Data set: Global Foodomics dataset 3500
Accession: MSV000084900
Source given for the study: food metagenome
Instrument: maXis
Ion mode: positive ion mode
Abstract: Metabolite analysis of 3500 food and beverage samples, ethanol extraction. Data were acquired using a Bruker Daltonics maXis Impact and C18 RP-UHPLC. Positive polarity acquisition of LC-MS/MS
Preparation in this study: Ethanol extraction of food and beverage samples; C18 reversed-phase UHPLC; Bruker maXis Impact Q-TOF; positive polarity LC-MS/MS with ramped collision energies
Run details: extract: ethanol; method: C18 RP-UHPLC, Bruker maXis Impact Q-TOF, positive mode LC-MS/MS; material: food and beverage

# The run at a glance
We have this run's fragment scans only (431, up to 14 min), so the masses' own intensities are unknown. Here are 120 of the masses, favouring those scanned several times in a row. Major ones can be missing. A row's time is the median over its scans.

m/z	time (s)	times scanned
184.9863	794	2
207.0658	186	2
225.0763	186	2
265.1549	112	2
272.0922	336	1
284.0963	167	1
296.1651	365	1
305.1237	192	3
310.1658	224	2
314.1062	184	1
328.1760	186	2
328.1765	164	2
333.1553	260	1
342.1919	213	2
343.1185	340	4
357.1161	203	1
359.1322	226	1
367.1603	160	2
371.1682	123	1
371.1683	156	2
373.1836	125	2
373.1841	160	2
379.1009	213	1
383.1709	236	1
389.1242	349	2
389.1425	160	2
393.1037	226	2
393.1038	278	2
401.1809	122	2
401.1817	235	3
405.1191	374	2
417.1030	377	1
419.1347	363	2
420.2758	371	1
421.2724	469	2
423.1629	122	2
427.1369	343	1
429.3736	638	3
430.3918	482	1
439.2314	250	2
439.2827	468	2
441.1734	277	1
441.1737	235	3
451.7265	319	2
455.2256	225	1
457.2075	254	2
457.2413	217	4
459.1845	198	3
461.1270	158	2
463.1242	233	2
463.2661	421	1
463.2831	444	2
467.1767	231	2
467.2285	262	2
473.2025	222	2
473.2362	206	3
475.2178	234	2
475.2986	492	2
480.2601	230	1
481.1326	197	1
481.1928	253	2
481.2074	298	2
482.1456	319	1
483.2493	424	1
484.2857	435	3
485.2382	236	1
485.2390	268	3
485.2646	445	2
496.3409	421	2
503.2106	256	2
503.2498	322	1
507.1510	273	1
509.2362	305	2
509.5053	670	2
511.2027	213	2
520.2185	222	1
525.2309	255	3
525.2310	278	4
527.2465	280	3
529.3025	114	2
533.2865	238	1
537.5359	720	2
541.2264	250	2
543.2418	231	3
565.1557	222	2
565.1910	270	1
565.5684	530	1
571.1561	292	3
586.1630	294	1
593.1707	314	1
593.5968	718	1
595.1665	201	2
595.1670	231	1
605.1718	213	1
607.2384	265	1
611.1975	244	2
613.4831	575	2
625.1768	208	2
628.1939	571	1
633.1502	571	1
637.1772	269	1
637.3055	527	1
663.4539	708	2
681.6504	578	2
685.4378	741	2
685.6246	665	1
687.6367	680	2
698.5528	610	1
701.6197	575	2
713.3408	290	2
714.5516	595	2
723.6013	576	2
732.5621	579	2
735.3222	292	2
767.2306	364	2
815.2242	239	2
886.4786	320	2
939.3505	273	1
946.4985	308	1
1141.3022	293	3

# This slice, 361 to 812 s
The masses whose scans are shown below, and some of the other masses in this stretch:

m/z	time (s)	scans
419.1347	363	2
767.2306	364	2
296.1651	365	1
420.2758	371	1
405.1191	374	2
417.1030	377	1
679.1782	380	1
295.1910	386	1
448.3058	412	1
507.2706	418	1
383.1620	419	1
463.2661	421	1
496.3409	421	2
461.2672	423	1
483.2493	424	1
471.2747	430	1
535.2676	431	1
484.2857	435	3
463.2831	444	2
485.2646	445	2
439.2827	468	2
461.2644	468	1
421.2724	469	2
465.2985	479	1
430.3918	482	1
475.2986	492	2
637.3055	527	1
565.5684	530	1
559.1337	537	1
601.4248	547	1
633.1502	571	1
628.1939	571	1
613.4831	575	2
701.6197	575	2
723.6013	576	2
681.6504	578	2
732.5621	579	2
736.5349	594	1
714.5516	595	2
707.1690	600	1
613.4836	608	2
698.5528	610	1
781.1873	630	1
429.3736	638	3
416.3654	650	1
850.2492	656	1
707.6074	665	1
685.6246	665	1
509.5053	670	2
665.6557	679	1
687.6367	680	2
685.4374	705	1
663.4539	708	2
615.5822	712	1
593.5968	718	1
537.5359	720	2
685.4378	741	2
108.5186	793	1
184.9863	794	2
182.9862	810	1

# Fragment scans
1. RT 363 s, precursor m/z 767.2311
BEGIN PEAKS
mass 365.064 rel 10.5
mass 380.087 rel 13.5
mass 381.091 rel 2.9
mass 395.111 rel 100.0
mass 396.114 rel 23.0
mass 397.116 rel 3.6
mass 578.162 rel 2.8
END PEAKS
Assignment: Ion formula C40H40NaO14+; adduct and structure open. Likely class: Flavonoids.
Peaks: 365.064: C18H14NaO7+; 380.087: C19H17NaO7+•; 395.111: C20H20NaO7+

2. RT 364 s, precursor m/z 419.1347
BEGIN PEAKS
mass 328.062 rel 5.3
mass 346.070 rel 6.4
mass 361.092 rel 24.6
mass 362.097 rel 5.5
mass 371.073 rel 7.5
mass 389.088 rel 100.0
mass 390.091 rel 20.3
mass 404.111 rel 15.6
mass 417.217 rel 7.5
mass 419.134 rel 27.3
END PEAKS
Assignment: Tentatively 7-Hydroxy-3,3',4',5,6,8-hexamethoxyflavone, COc1ccc(-c2oc3c(OC)c(O)c(OC)c(OC)c3c(=O)c2OC)cc1OC or a related isomer (C21H22O9, [M+H]+). Likely class: Flavonoids.
Peaks: 361.092: C18H17O8+ (C3H6O lost); 389.088: C19H17O9+ (C2H6 lost); 404.111: C20H20O9+•; 419.134: C21H23O9+ (precursor)

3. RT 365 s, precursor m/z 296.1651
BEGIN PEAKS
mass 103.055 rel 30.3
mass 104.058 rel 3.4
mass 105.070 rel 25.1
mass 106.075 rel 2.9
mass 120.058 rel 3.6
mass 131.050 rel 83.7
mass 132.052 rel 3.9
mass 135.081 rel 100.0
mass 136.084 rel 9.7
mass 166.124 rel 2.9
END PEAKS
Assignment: Ion formula C19H22NO2+; adduct and structure open. Likely class: Cinnamic acids and derivatives.
Peaks: 103.055: C8H7+; 105.070: C8H9+; 131.050: C9H7O+; 135.081: C9H11O+

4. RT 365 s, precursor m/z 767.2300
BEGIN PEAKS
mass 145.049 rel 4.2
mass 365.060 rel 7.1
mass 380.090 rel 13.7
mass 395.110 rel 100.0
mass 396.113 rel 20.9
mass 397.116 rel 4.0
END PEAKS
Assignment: Ion formula C40H40NaO14+; adduct and structure open. Likely class: Flavonoids.
Peaks: 380.090: C21H16O7+•; 395.110: C20H20NaO7+

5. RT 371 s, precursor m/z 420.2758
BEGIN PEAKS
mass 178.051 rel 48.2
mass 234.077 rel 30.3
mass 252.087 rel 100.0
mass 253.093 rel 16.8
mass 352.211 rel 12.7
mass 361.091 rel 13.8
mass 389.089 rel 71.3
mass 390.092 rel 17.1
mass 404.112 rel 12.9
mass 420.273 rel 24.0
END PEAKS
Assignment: Ion formula probably C24H38NO5+.
Peaks: 178.051: C9H8NO3+; 234.077: C12H12NO4+; 252.087: C12H14NO5+; 420.273: C24H38NO5+ (precursor)

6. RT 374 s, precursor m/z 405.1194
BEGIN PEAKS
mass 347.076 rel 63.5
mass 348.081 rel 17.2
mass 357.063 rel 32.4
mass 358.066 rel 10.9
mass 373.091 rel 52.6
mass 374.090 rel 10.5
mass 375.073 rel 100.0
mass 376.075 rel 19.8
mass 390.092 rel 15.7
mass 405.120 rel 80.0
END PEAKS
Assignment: Ion C20H21O9+, likely [M+H]+ of C20H20O9; structure open. Likely class: Flavonoids. This scan alone may not settle the call.
Peaks: 357.063: C18H13O8+; 373.091: C19H17O8+ (CH4O lost); 375.073: C18H15O9+ (C2H6 lost); 405.120: C20H21O9+ (precursor)

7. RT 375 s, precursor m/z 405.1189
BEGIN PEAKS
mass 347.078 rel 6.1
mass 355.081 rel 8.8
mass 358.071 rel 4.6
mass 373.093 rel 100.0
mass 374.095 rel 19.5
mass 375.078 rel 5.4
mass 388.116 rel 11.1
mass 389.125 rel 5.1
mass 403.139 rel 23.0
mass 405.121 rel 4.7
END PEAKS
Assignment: Ion C20H21O9+, likely [M+H]+ of C20H20O9; structure open. Likely class: Flavonoids.
Peaks: 347.078: C17H15O8+ (C3H6O lost); 373.093: C19H17O8+ (CH4O lost); 388.116: C20H20O8+•; 405.121: C20H21O9+ (precursor)

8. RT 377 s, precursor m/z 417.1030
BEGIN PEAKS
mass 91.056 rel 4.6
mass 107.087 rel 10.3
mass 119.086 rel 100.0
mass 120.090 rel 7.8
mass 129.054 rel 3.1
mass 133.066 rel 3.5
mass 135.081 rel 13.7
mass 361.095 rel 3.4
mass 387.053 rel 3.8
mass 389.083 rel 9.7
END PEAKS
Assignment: Small ions: 135.081 C9H11O+, 119.086 C9H11+.

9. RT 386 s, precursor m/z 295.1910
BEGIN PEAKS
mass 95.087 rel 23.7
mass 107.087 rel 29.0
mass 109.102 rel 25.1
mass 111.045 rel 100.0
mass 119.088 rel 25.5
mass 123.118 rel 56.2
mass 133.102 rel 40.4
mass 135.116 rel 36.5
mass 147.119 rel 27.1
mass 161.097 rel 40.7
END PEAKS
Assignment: Ion formula probably C17H27O4+. This ion alone may not settle the call.
Peaks: 95.087: C7H11+; 107.087: C8H11+; 109.102: C8H13+; 111.045: C6H7O2+; 123.118: C9H15+; 133.102: C10H13+; 161.097: C11H13O+

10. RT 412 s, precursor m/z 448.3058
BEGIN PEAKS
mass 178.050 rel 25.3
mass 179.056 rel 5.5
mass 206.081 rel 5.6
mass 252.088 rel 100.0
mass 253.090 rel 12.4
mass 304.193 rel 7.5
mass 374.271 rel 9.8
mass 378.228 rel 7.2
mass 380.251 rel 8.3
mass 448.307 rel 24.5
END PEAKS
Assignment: Ranked ion formulas (unconfirmed): C26H42NO5+, score 0.46.

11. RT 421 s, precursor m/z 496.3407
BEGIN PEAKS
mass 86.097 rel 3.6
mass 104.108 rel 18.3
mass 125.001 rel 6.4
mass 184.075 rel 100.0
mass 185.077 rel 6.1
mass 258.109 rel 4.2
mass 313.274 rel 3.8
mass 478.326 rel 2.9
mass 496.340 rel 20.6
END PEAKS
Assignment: Fragments are those of a lysophosphatidylcholine. Mass fits LPC 16:0, C24H50NO7P, as [M+H]+.
Peaks: 104.108: C5H14NO+; 125.001: C2H6O4P+; 184.075: C5H15NO4P+; 496.340: C24H51NO7P+ (precursor)

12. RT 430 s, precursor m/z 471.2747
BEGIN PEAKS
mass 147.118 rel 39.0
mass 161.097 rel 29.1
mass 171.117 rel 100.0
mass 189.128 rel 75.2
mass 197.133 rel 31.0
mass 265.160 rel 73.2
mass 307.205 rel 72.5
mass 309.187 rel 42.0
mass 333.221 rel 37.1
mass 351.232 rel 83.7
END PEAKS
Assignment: Ion C28H39O6+, likely [M+H]+ of C28H38O6; structure open.
Peaks: 161.097: C11H13O+; 171.117: C13H15+; 189.128: C13H17O+; 197.133: C15H17+; 265.160: C19H21O+; 309.187: C21H25O2+; 333.221: C24H29O+; 351.232: C24H31O2+

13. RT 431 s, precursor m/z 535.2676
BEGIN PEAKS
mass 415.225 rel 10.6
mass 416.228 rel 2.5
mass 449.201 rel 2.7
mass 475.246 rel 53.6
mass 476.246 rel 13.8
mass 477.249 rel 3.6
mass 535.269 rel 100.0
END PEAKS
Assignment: Ion formula probably C30H40NaO7+. Likely class: Steroids and steroid derivatives.
Peaks: 415.225: C26H32NaO3+; 475.246: C28H36NaO5+ (C2H4O2 lost); 535.269: C30H40NaO7+ (precursor)

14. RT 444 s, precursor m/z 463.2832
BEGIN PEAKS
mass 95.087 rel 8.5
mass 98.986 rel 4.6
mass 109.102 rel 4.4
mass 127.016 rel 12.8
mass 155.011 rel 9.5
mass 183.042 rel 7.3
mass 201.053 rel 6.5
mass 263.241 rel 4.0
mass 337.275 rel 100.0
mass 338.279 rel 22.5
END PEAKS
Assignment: Tentatively CCCCCC=CCC=CCCCCCCCC(=O)OCC(O)COP(=O)(O)OCC or a related isomer (C23H43O7P, [M+H]+). Likely class: Glycerophospholipids.
Peaks: 109.102: C8H13+; 127.016: C2H8O4P+; 155.011: C3H8O5P+; 183.042: C5H12O5P+; 201.053: C5H14O6P+; 337.275: C21H37O3+
Ranked candidates for C23H43O7P [M+H]+: CCCCCC=CCC=CCCCCCCCC(=O)OCC(O)COP(=O)(O)OCC (0.41); CCCCCC=CCC=CCCCCCCCC(=O)OC(CO)COP(=O)(O)OCC (in silico) (0.05); none of these (0.54)

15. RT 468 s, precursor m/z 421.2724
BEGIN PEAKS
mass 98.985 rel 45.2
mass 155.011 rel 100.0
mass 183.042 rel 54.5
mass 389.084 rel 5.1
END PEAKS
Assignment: Ion formula C21H42O6P+; adduct and structure open. This ion alone may not settle the call.
Peaks: 98.985: H4O4P+; 155.011: C3H8O5P+; 183.042: C5H12O5P+

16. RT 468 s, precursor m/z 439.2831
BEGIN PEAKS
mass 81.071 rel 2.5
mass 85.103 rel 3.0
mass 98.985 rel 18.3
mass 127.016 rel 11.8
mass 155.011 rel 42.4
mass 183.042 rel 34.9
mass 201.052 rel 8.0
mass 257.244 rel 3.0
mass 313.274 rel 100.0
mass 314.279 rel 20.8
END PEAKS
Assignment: Tentatively CCCCCCCCCCCCCCCC(=O)OCC(O)COP(=O)(O)OCC or a related isomer (C21H43O7P, [M+H]+). Likely class: Glycerophospholipids.
Peaks: 98.985: H4O4P+; 127.016: C2H8O4P+; 155.011: C3H8O5P+; 183.042: C5H12O5P+; 201.052: C5H14O6P+; 313.274: C19H37O3+

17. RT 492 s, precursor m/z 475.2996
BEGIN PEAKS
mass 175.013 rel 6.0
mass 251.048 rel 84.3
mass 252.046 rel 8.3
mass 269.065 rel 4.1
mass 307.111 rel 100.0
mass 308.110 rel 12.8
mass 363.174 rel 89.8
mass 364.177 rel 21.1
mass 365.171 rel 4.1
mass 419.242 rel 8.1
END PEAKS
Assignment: Ion C28H44O4P+, likely [M+H]+ of C28H43O4P; structure open. Likely class: Organic phosphoric acids and derivatives.
Peaks: 251.048: C12H12O4P+; 307.111: C16H20O4P+; 363.174: C20H28O4P+

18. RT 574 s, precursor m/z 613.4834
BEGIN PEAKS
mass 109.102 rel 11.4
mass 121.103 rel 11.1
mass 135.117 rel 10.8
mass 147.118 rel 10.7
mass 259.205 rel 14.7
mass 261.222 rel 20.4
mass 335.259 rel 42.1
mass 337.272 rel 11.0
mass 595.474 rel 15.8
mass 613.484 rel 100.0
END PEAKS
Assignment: Ion C39H65O5+, likely [M+H]+ of C39H64O5; structure open. Likely class: Glycerolipids.
Peaks: 109.102: C8H13+; 135.117: C10H15+; 261.222: C18H29O+; 335.259: C21H35O3+; 595.474: C39H63O4+ (H2O lost); 613.484: C39H65O5+ (precursor)

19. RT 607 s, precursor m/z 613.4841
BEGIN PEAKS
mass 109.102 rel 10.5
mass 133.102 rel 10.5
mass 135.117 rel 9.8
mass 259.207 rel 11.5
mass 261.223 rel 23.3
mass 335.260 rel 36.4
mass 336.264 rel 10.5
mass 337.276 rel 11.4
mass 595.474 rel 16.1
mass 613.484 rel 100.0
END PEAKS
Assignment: Ion C39H65O5+, likely [M+H]+ of C39H64O5; structure open. Likely class: Glycerolipids.
Peaks: 109.102: C8H13+; 133.102: C10H13+; 135.117: C10H15+; 259.207: C18H27O+; 261.223: C18H29O+; 335.260: C21H35O3+; 337.276: C21H37O3+; 595.474: C39H63O4+ (H2O lost); 613.484: C39H65O5+ (precursor)

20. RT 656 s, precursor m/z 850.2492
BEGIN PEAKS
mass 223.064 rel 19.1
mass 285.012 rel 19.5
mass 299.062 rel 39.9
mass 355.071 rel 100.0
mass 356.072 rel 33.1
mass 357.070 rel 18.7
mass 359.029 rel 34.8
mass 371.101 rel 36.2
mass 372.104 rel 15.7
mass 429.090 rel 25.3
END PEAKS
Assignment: Reads as siloxane background ion.

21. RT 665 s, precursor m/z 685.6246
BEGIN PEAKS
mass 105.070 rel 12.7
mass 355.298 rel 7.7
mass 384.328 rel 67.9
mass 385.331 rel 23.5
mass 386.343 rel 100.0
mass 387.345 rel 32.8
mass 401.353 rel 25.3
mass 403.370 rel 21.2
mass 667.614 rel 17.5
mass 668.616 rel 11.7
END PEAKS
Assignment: Ion formula probably C44H81N2O3+.
Peaks: 105.070: C8H9+; 384.328: C26H42NO+; 386.343: C26H44NO+; 401.353: C26H45N2O+; 403.370: C26H47N2O+; 667.614: C44H79N2O2+ (H2O lost)
Ranked candidates for C44H80N2O3 [M+H]+: CCCCCCCCCCCCCCCCCC(=O)NCc1cccc(CNC(=O)CCCCCCCCCCC(O)CCCCCC)c1 (0.26); none of these (0.74)

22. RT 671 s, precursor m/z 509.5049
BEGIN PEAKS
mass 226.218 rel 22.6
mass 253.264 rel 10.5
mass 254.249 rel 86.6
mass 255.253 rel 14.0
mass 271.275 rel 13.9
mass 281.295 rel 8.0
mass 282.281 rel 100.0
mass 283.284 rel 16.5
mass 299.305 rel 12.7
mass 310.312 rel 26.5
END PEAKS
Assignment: Tentatively N-[2-(tetradecanoylamino)ethyl]hexadecanamide, CCCCCCCCCCCCCCCC(=O)NCCNC(=O)CCCCCCCCCCCCC or a related isomer (C32H64N2O2, [M+H]+). Likely class: Fatty Acyls.
Peaks: 253.264: C16H33N2+; 254.249: C16H32NO+; 271.275: C16H35N2O+; 281.295: C18H37N2+; 282.281: C18H36NO+; 310.312: C20H40NO+

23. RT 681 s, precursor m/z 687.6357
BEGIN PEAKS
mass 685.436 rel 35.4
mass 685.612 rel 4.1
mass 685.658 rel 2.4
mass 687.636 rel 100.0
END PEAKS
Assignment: Ion formula C42H84N2NaO3+; adduct and structure open. This ion alone may not settle the call.

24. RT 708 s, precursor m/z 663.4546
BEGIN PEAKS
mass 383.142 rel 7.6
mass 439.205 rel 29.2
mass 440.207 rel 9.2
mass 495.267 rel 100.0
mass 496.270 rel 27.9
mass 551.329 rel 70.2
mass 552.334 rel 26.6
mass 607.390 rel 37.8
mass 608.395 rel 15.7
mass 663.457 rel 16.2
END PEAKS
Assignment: C42H63O4P, seen as [M+H]+. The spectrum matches Tris(2,4-di-tert-butylphenyl)phosphate, c1c(C(C)(C)C)ccc(OP(=O)(Oc2ccc(C(C)(C)C)cc2C(C)(C)C)Oc2ccc(C(C)(C)C)cc2C(C)(C)C)c1C(C)(C)C (MSI level 2). Compound class: Organic acids and derivatives > Organic phosphoric acids and derivatives.
Peaks: 383.142: C22H24O4P+; 439.205: C26H32O4P+; 495.267: C30H40O4P+; 551.329: C34H48O4P+; 663.457: C42H64O4P+ (precursor)

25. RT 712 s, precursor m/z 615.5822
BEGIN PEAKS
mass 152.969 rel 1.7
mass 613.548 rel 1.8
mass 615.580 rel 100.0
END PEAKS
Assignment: Ion formula probably C38H76N2NaO2+. This scan alone may not settle the call.

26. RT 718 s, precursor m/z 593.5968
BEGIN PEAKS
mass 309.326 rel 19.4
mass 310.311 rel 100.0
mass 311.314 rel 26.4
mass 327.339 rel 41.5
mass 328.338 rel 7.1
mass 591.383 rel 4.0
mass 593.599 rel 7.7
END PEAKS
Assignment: Likely CCCCCCCCCCCCCCCCCC(=O)NCCNC(=O)CCCCCCCCCCCCCCCCC or a close isomer (C38H76N2O2, [M+H]+). Likely class: Fatty Acyls.
Peaks: 310.311: C20H40NO+; 327.339: C20H43N2O+; 593.599: C38H77N2O2+ (precursor)

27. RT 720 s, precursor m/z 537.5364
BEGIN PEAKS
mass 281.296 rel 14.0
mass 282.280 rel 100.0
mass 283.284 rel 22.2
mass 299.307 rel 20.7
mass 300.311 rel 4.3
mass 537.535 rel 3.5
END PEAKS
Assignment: Tentatively N-[2-(hexadecanoylamino)ethyl]hexadecanamide, CCCCCCCCCCCCCCCC(=O)NCCNC(=O)CCCCCCCCCCCCCCC or a related isomer (C34H68N2O2, [M+H]+). Likely class: Fatty Acyls.
Peaks: 281.296: C18H37N2+; 282.280: C18H36NO+; 299.307: C18H39N2O+; 537.535: C34H69N2O2+ (precursor)

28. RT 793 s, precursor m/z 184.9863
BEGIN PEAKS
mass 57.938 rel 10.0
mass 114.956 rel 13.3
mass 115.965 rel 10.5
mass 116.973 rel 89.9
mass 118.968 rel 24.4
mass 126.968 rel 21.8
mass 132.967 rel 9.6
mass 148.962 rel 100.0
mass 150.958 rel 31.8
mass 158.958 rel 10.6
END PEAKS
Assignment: Reads as inorganic or metal-containing ion.

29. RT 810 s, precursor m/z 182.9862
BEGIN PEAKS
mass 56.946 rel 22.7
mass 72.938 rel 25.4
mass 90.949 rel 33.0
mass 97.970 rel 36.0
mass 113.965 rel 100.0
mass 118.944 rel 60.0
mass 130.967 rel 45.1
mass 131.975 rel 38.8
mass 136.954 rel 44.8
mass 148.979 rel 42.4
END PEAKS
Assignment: Reads as inorganic or metal-containing ion.

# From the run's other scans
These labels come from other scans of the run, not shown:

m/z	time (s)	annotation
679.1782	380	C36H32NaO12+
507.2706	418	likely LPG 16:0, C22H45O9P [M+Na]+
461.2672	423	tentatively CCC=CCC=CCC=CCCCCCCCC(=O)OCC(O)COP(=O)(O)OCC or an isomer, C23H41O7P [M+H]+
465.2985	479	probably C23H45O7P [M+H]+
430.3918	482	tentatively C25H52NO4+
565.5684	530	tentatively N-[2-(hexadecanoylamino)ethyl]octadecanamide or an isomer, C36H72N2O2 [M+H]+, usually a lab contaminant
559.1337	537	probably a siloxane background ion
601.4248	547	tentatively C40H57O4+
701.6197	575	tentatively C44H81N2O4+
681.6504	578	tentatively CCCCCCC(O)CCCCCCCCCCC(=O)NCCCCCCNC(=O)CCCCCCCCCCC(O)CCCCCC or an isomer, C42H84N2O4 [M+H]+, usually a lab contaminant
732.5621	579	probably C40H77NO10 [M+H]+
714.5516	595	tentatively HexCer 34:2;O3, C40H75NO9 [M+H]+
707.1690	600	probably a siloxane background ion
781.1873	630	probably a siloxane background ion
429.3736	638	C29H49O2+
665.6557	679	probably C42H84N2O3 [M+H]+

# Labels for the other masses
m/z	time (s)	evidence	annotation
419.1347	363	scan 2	tentatively 7-Hydroxy-3,3',4',5,6,8-hexamethoxyflavone or an isomer, C21H22O9 [M+H]+
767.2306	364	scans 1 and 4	C40H40NaO14+
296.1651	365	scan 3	C19H22NO2+
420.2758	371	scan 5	tentatively C24H38NO5+
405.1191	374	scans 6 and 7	probably C20H20O9 [M+H]+
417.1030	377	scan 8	unassigned
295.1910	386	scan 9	tentatively C17H27O4+
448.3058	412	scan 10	unassigned
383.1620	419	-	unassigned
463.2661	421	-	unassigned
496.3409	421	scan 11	LPC 16:0, C24H50NO7P [M+H]+
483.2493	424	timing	probably [M+Na]+ of the molecule that gives 461.2672 (tentatively CCC=CCC=CCC=CCCCCCCCC(=O)OCC(O)COP(=O)(O)OCC or an isomer)
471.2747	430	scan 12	probably C28H38O6 [M+H]+
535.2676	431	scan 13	tentatively C30H40NaO7+
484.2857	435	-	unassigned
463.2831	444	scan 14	tentatively CCCCCC=CCC=CCCCCCCCC(=O)OCC(O)COP(=O)(O)OCC or an isomer, C23H43O7P [M+H]+
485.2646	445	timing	probably [M+Na]+ of the molecule that gives 463.2831 (tentatively CCCCCC=CCC=CCCCCCCCC(=O)OCC(O)COP(=O)(O)OCC or an isomer)
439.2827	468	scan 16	tentatively CCCCCCCCCCCCCCCC(=O)OCC(O)COP(=O)(O)OCC or an isomer, C21H43O7P [M+H]+
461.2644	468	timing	probably [M+Na]+ of the molecule that gives 439.2827 (tentatively CCCCCCCCCCCCCCCC(=O)OCC(O)COP(=O)(O)OCC or an isomer)
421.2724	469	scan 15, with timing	probably [M+H-H2O]+ of the molecule that gives 439.2827 (tentatively CCCCCCCCCCCCCCCC(=O)OCC(O)COP(=O)(O)OCC or an isomer)
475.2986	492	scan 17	probably C28H43O4P [M+H]+
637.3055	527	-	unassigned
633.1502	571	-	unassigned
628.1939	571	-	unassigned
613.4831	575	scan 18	probably C39H64O5 [M+H]+
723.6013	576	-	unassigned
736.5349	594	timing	probably [M+Na]+ of the molecule that gives 714.5516 (tentatively HexCer 34:2;O3)
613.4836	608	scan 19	probably C39H64O5 [M+H]+
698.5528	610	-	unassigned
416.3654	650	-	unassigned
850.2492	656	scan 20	probably a siloxane background ion
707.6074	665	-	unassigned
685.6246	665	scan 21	tentatively C44H81N2O3+
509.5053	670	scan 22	tentatively N-[2-(tetradecanoylamino)ethyl]hexadecanamide or an isomer, C32H64N2O2 [M+H]+, usually a lab contaminant
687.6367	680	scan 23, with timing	probably [M+Na]+ of the molecule that gives 665.6557 (C42H84N2O3)
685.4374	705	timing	probably [M+Na]+ of the molecule that gives 663.4539 (putatively Tris(2,4-di-tert-butylphenyl)phosphate), usually a lab contaminant
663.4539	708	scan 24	putatively Tris(2,4-di-tert-butylphenyl)phosphate, C42H63O4P [M+H]+, usually a lab contaminant
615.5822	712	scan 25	tentatively C38H76N2NaO2+
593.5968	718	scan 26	likely CCCCCCCCCCCCCCCCCC(=O)NCCNC(=O)CCCCCCCCCCCCCCCCC or an isomer, C38H76N2O2 [M+H]+, usually a lab contaminant
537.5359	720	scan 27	tentatively N-[2-(hexadecanoylamino)ethyl]hexadecanamide or an isomer, C34H68N2O2 [M+H]+, usually a lab contaminant
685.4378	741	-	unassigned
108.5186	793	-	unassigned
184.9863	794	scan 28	probably an inorganic or metal-containing ion
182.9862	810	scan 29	probably an inorganic or metal-containing ion

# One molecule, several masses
- At 423 s, 2 masses probably come from one molecule, tentatively CCC=CCC=CCC=CCCCCCCCC(=O)OCC(O)COP(=O)(O)OCC or an isomer (C23H41O7P): 461.2672 [M+H]+ and 483.2493 [M+Na]+.
- At 444 s, 2 masses probably come from one molecule, tentatively CCCCCC=CCC=CCCCCCCCC(=O)OCC(O)COP(=O)(O)OCC or an isomer (C23H43O7P): 463.2831 [M+H]+ and 485.2646 [M+Na]+.
- At 468 s, 3 masses probably come from one molecule, tentatively CCCCCCCCCCCCCCCC(=O)OCC(O)COP(=O)(O)OCC or an isomer (C21H43O7P): 439.2827 [M+H]+, 461.2644 [M+Na]+ and 421.2724 [M+H-H2O]+.
- At 595 s, 2 masses probably come from one molecule, tentatively HexCer 34:2;O3 (C40H75NO9): 714.5516 [M+H]+ and 736.5349 [M+Na]+.
- At 679 s, 2 masses probably come from one molecule, C42H84N2O3: 665.6557 [M+H]+ and 687.6367 [M+Na]+.
- At 708 s, 2 masses probably come from one molecule, putatively Tris(2,4-di-tert-butylphenyl)phosphate (C42H63O4P), usually a lab contaminant: 663.4539 [M+H]+ and 685.4374 [M+Na]+.